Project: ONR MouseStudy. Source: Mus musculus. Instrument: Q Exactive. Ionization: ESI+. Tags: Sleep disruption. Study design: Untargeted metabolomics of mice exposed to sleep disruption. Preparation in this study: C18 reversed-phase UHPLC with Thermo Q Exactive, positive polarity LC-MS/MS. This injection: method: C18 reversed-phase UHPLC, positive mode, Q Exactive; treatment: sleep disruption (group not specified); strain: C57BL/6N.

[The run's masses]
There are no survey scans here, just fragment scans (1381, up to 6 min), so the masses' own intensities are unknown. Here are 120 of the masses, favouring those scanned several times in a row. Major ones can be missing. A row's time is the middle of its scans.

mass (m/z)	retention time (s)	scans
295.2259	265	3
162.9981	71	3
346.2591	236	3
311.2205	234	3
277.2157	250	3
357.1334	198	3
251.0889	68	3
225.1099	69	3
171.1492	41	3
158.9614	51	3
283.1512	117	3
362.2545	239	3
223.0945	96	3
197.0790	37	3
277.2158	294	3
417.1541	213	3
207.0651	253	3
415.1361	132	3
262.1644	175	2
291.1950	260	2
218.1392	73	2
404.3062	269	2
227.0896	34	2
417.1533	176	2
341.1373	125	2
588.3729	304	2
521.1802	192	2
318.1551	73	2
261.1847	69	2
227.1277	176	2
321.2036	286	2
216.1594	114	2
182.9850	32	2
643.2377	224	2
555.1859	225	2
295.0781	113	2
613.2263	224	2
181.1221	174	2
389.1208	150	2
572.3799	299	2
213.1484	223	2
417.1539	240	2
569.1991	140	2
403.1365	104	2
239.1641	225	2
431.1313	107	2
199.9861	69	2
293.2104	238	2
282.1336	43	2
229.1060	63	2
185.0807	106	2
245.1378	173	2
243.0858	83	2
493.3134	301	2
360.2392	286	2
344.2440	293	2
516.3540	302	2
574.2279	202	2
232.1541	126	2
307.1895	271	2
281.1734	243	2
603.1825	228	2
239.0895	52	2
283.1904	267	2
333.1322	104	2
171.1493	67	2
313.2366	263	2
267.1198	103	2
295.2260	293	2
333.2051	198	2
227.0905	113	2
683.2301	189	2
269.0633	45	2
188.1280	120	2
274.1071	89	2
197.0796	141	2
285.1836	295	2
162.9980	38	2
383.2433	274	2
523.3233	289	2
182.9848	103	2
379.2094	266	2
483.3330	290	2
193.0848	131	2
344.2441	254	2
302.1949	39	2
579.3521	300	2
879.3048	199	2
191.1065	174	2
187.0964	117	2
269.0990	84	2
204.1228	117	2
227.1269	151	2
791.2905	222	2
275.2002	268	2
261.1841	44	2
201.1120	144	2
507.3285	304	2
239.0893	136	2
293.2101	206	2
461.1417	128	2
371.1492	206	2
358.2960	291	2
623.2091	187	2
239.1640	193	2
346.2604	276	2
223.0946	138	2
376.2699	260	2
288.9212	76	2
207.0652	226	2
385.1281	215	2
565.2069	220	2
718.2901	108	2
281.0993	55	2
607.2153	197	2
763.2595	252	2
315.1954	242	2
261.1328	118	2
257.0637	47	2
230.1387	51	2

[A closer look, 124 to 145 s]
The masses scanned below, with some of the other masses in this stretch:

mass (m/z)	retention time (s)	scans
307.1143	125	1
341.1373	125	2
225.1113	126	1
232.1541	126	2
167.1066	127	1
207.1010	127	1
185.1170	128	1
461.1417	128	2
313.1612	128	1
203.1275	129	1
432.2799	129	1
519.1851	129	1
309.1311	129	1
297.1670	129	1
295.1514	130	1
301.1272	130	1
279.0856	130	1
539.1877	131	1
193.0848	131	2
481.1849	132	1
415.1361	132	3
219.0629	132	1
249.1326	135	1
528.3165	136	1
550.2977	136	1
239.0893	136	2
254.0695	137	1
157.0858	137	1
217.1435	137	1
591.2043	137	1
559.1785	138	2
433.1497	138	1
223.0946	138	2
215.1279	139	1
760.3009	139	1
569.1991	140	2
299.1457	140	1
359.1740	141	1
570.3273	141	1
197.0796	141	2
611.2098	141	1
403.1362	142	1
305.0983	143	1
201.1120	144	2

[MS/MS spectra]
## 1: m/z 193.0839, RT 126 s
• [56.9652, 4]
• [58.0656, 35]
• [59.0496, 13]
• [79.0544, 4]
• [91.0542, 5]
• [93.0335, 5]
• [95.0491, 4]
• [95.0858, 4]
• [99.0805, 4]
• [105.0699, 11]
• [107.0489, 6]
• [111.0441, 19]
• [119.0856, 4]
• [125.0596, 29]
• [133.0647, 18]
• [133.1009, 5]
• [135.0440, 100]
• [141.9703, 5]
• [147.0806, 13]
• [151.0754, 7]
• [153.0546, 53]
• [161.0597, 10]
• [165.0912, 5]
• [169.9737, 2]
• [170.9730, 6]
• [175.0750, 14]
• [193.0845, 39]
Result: Tentative composition C9H14NaO3+. This ion alone may not settle the call.

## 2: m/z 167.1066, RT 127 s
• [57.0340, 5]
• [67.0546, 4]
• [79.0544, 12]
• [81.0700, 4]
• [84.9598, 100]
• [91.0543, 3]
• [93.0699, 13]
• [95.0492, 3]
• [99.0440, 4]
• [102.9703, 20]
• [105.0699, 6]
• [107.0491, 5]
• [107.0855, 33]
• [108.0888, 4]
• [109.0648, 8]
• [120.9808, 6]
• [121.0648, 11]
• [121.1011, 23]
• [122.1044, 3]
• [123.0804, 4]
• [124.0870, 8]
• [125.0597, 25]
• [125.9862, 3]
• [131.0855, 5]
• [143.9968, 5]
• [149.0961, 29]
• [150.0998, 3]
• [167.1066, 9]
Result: Ion formula C10H15O2+; adduct and structure open. Confidence 1.00.
Annotated peaks: m/z 57.0340 C3H5O+; m/z 67.0546 C5H7+; m/z 79.0544 C6H7+; m/z 81.0700 C6H9+; m/z 93.0699 C7H9+; m/z 99.0440 C5H7O2+; m/z 105.0699 C8H9+; m/z 107.0491 C7H7O+; m/z 107.0855 C8H11+; m/z 109.0648 C7H9O+; m/z 121.0648 C8H9O+; m/z 121.1011 C9H13+; m/z 125.0597 C7H9O2+; m/z 131.0855 C10H11+; m/z 149.0961 C10H13O+; m/z 167.1066 C10H15O2+ (precursor)

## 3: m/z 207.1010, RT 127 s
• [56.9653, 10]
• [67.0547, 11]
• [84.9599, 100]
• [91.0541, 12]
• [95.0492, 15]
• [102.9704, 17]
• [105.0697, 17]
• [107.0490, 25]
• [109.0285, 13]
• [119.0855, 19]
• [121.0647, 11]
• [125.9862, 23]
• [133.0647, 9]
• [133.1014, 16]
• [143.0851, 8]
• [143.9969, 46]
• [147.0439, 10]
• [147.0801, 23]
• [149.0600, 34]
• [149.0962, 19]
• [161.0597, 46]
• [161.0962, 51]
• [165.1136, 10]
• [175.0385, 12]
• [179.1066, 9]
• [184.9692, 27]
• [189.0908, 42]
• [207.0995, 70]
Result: Losses from the precursor: H2O to 189.0908, CH2O2 to 161.0962, C2H6O to 161.0597, C2H4O2 to 147.0801. Fragments with one fitting formula: 143.0851 C11H11+, 133.1014 C10H13+, 119.0855 C9H11+, 105.0697 C8H9+, 91.0541 C7H7+, 67.0547 C5H7+. Formula: undetermined. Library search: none.

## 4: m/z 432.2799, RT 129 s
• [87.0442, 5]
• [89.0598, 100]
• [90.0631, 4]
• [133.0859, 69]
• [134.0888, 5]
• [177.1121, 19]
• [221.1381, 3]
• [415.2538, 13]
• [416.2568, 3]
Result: Likely Nonaethylene glycol, OCCOCCOCCOCCOCCOCCOCCOCCOCCO (C18H38O10, [M+NH4]+). Confidence 0.88. Class: Organooxygen compounds.
Annotated peaks: m/z 87.0442 C4H7O2+; m/z 89.0598 C4H9O2+ from *CCOCCO; m/z 133.0859 C6H13O3+ from *CCOCCOCCO; m/z 177.1121 C8H17O4+ from *CCOCCOCCOCCO; m/z 415.2538 C18H39O10+
Ranked candidates for C18H38O10 [M+NH4]+: 0.88 Nonaethylene glycol, OCCOCCOCCOCCOCCOCCOCCOCCOCCO; 0.12 something else

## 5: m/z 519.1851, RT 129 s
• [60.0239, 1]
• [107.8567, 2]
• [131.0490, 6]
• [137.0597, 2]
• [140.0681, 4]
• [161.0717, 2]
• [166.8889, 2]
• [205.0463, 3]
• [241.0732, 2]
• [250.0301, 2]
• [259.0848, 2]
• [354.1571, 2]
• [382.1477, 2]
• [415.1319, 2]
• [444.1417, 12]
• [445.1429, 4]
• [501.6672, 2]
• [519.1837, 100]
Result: Ion formula C26H31O11+; adduct and structure open. A better scan would help confirm this.

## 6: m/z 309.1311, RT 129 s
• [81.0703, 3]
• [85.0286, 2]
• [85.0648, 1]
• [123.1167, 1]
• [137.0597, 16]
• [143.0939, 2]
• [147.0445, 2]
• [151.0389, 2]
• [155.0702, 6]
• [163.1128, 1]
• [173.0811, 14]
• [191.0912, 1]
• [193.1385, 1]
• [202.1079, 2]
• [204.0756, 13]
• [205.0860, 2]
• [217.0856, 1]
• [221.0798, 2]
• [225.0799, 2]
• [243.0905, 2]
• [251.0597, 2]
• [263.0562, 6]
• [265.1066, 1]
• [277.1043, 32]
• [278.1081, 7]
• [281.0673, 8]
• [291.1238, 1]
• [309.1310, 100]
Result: Tentative composition C14H22NaO6+. Confidence 0.59.
Annotated peaks: m/z 81.0703 C6H9+; m/z 85.0286 C4H5O2+; m/z 85.0648 C5H9O+; m/z 123.1167 C9H15+; m/z 137.0597 C8H9O2+; m/z 147.0445 C9H7O2+; m/z 151.0389 C8H7O3+; m/z 155.0702 C8H11O3+; m/z 173.0811 C8H13O4+; m/z 204.0756 C10H13NaO3+•; m/z 205.0860 C12H13O3+; m/z 277.1043 C13H18NaO5+; m/z 309.1310 C14H22NaO6+ (precursor)

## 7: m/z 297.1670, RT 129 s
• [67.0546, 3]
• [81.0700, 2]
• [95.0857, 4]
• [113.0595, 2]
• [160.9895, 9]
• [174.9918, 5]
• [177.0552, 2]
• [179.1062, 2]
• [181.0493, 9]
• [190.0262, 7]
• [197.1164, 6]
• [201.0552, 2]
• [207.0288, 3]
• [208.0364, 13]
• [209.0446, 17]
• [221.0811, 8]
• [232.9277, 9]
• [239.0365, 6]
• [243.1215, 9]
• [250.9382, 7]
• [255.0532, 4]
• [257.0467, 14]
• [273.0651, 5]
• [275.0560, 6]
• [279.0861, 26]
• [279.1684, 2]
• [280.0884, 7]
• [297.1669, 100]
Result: Fragments with one fitting formula: 95.0857 C7H11+, 81.0700 C6H9+, 67.0546 C5H7+. Formula: undetermined. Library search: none.

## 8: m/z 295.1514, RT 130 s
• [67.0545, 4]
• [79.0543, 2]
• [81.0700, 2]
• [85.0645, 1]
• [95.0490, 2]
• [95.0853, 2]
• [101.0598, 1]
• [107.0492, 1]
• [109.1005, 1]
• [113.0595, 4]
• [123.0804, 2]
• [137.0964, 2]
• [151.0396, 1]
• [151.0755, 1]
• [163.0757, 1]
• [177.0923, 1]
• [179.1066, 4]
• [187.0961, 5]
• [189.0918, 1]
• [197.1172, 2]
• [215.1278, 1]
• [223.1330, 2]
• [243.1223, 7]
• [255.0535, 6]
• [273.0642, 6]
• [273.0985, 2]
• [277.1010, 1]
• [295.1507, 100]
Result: Tentative composition C14H24NaO5+. This spectrum alone may not be enough to confirm it. Confidence 0.65.
Annotated peaks: m/z 67.0545 C5H7+; m/z 79.0543 C6H7+; m/z 81.0700 C6H9+; m/z 85.0645 C5H9O+; m/z 95.0490 C6H7O+; m/z 95.0853 C7H11+; m/z 101.0598 C5H9O2+; m/z 107.0492 C7H7O+; m/z 109.1005 C8H13+; m/z 113.0595 C6H9O2+; m/z 123.0804 C8H11O+; m/z 137.0964 C9H13O+; m/z 151.0396 C8H7O3+; m/z 151.0755 C9H11O2+; m/z 179.1066 C11H15O2+; m/z 187.0961 C9H15O4+; m/z 189.0918 C12H13O2+; m/z 197.1172 C11H17O3+; m/z 215.1278 C11H19O4+; m/z 223.1330 C13H19O3+; m/z 243.1223 C12H19O5+; m/z 295.1507 C14H24NaO5+ (precursor)

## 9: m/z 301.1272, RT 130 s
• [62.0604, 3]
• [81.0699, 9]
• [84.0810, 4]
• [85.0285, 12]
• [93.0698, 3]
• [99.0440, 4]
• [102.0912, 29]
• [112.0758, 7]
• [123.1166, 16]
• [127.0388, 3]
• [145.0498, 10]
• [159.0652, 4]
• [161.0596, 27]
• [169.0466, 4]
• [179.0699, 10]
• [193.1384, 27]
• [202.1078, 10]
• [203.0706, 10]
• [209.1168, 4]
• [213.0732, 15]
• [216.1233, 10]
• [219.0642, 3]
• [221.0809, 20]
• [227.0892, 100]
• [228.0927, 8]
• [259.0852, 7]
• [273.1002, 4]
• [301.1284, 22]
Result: Tentative composition C14H21O7+. A better scan would help confirm this.

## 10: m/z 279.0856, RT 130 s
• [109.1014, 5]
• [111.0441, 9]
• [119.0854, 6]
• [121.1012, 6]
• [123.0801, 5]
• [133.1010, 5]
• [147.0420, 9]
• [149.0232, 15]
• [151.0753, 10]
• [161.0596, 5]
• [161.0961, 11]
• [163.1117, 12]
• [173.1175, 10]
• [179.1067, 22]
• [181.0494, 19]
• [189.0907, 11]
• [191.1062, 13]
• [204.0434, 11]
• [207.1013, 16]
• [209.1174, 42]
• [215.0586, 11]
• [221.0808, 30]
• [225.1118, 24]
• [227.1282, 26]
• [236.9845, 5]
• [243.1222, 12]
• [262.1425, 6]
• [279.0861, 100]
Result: Tentative composition C14H15O6+. This ion alone may not settle the call. Confidence 0.60.
Annotated peaks: m/z 111.0441 C6H7O2+; m/z 119.0854 C9H11+; m/z 123.0801 C8H11O+; m/z 133.1010 C10H13+; m/z 149.0232 C8H5O3+; m/z 151.0753 C9H11O2+; m/z 161.0596 C10H9O2+; m/z 161.0961 C11H13O+; m/z 163.1117 C11H15O+; m/z 179.1067 C11H15O2+; m/z 181.0494 C9H9O4+; m/z 189.0907 C12H13O2+; m/z 191.1062 C12H15O2+; m/z 207.1013 C12H15O3+; m/z 221.0808 C12H13O4+; m/z 279.0861 C14H15O6+ (precursor)

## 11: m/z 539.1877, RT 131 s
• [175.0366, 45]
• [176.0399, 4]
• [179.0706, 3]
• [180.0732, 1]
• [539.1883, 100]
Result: Tentative composition C27H32NaO10+. Confidence 0.67.
Annotated peaks: m/z 175.0366 C8H8NaO3+; m/z 179.0706 C10H11O3+; m/z 539.1883 C27H32NaO10+ (precursor)
Ranked candidates for C27H32O10 [M+Na]+: 0.29 COc1cc(C(O)C(CO)Oc2ccc(C(O)C(CO)c3ccc(O)c(OC)c3)cc2OC)ccc1O; 0.71 something else

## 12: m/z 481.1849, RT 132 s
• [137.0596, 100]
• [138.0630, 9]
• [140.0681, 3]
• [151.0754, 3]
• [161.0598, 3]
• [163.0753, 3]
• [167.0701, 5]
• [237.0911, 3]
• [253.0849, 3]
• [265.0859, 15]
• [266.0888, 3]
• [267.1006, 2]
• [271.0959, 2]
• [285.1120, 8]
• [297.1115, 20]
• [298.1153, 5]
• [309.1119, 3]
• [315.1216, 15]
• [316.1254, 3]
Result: Tentative composition C27H29O8+. Confidence 0.86.
Annotated peaks: m/z 137.0596 C8H9O2+; m/z 167.0701 C9H11O3+; m/z 265.0859 C17H13O3+; m/z 285.1120 C17H17O4+; m/z 297.1115 C18H17O4+; m/z 315.1216 C18H19O5+

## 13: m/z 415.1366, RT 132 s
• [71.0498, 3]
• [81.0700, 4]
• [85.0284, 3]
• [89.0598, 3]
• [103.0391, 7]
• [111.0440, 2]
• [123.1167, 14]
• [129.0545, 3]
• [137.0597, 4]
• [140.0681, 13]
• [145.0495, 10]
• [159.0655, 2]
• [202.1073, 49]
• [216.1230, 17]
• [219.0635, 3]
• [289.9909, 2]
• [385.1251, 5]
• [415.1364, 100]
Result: Tentative composition C20H24NaO8+. A better scan would help confirm this.

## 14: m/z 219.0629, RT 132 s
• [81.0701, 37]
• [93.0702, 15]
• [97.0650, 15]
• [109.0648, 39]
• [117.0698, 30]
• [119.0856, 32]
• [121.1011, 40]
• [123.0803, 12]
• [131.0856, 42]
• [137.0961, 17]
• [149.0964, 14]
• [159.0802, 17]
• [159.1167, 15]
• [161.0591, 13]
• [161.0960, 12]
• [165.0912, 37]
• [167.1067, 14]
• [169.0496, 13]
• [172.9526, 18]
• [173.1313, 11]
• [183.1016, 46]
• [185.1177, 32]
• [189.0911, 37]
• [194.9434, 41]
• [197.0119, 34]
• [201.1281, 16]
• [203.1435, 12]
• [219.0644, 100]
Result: Ion formula C10H12NaO4+; adduct and structure open. This ion alone may not settle the call.

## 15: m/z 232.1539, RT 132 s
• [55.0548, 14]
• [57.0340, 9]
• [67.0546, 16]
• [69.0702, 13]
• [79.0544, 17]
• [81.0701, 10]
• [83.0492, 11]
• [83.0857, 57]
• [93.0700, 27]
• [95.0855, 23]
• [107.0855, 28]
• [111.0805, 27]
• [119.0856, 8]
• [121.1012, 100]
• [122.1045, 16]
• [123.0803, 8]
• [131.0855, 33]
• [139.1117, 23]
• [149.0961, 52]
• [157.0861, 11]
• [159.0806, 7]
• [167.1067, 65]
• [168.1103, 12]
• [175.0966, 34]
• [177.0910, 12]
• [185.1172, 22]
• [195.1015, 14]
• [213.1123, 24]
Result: C11H22NO4+; most likely C11H18O4 as [M+NH4]+. No structure assigned. Confidence 0.85.
Annotated peaks: m/z 55.0548 C4H7+; m/z 57.0340 C3H5O+; m/z 67.0546 C5H7+; m/z 69.0702 C5H9+; m/z 79.0544 C6H7+; m/z 81.0701 C6H9+; m/z 83.0492 C5H7O+; m/z 83.0857 C6H11+; m/z 93.0700 C7H9+; m/z 95.0855 C7H11+; m/z 107.0855 C8H11+; m/z 111.0805 C7H11O+; m/z 119.0856 C9H11+; m/z 121.1012 C9H13+; m/z 123.0803 C8H11O+; m/z 131.0855 C10H11+; m/z 139.1117 C9H15O+; m/z 149.0961 C10H13O+; m/z 157.0861 C8H13O3+; m/z 167.1067 C10H15O2+; m/z 175.0966 C8H15O4+; m/z 185.1172 C10H17O3+

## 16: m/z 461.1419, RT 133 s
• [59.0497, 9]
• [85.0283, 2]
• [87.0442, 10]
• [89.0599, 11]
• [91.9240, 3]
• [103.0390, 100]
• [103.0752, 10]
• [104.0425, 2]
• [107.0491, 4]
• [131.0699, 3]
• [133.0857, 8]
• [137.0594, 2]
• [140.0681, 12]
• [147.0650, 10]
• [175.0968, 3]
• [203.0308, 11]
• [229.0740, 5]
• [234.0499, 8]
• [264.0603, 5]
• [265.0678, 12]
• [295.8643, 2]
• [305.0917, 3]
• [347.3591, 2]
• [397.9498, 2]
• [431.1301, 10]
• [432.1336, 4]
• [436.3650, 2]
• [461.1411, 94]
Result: Tentative composition C21H26NaO10+. A better scan would help confirm this. Confidence 0.77.
Annotated peaks: m/z 59.0497 C3H7O+; m/z 87.0442 C4H7O2+; m/z 89.0599 C4H9O2+; m/z 103.0390 C4H7O3+; m/z 103.0752 C5H11O2+; m/z 133.0857 C6H13O3+; m/z 147.0650 C6H11O4+; m/z 203.0308 C9H8NaO4+; m/z 265.0678 C11H14NaO6+; m/z 431.1301 C20H24NaO9+; m/z 461.1411 C21H26NaO10+ (precursor)

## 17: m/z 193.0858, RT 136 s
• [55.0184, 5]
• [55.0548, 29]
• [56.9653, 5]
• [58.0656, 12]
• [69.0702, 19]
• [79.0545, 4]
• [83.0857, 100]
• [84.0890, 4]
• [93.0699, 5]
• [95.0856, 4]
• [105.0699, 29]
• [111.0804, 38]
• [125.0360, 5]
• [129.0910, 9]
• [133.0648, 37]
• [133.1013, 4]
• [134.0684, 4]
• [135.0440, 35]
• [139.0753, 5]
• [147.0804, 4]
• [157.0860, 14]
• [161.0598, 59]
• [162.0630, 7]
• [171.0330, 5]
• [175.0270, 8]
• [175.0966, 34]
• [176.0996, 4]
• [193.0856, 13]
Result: Ion formula C11H13O3+; adduct and structure open. Confidence 0.98.
Annotated peaks: m/z 55.0184 C3H3O+; m/z 55.0548 C4H7+; m/z 69.0702 C5H9+; m/z 93.0699 C7H9+; m/z 105.0699 C8H9+; m/z 111.0804 C7H11O+; m/z 133.0648 C9H9O+; m/z 135.0440 C8H7O2+; m/z 139.0753 C8H11O2+; m/z 161.0598 C10H9O2+; m/z 193.0856 C11H13O3+ (precursor)

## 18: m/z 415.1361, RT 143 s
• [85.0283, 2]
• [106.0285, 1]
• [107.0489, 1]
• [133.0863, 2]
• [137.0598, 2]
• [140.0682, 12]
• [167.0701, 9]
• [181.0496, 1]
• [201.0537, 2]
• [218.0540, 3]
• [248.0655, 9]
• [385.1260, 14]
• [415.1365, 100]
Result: Tentative composition C22H23O8+. This ion alone may not settle the call. Confidence 0.51.
Annotated peaks: m/z 85.0283 C4H5O2+; m/z 107.0489 C7H7O+; m/z 133.0863 C6H13O3+; m/z 137.0598 C8H9O2+; m/z 167.0701 C9H11O3+; m/z 181.0496 C9H9O4+; m/z 201.0537 C12H9O3+; m/z 385.1260 C21H21O7+; m/z 415.1365 C22H23O8+ (precursor)

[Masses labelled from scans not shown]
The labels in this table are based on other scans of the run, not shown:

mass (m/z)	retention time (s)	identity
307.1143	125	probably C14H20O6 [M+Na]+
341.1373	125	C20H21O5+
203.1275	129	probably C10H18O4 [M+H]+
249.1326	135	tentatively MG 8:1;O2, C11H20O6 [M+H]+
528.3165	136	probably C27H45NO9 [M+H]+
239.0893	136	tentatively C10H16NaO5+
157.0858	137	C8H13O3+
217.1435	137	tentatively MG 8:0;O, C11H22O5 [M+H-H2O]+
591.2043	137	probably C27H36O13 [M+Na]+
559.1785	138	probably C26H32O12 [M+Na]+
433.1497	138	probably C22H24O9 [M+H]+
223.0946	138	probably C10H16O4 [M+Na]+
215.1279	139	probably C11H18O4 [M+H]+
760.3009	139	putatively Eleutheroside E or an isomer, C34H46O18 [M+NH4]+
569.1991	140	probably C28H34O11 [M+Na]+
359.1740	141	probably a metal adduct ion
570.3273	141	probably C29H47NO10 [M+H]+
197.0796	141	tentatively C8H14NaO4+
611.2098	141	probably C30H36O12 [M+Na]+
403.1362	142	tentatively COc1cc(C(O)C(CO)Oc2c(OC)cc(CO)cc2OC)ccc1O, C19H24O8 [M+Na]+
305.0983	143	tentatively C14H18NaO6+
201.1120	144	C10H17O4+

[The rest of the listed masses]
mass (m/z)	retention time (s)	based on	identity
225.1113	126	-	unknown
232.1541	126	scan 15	probably C11H18O4 [M+NH4]+
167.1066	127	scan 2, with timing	probably [M+H-2H2O]+ of the molecule that gives 203.1275 (C10H18O4)
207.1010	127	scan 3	unknown
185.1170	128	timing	probably [M+H-H2O]+ of the molecule that gives 203.1275 (C10H18O4)
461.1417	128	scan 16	tentatively C21H26NaO10+
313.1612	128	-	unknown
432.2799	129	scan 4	likely Nonaethylene glycol, C18H38O10 [M+NH4]+, usually a lab contaminant
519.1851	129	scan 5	probably C26H31O11+
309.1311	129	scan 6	tentatively C14H22NaO6+
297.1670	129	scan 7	unknown
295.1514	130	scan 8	tentatively C14H24NaO5+
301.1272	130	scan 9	tentatively C14H21O7+
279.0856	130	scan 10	tentatively C14H15O6+
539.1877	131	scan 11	tentatively C27H32NaO10+
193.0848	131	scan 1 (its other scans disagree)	tentatively C9H14NaO3+
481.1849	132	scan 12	tentatively C27H29O8+
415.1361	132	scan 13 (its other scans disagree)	tentatively C20H24NaO8+
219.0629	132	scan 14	probably C10H12NaO4+
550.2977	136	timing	probably [M+Na]+ of the molecule that gives 528.3165 (C27H45NO9)
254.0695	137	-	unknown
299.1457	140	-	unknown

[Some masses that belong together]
- At 129 s, 3 masses probably come from one molecule, C10H18O4: 203.1275 [M+H]+, 185.1170 [M+H-H2O]+ and 167.1066 [M+H-2H2O]+.
- At 136 s, 2 masses probably come from one molecule, C27H45NO9: 528.3165 [M+H]+ and 550.2977 [M+Na]+.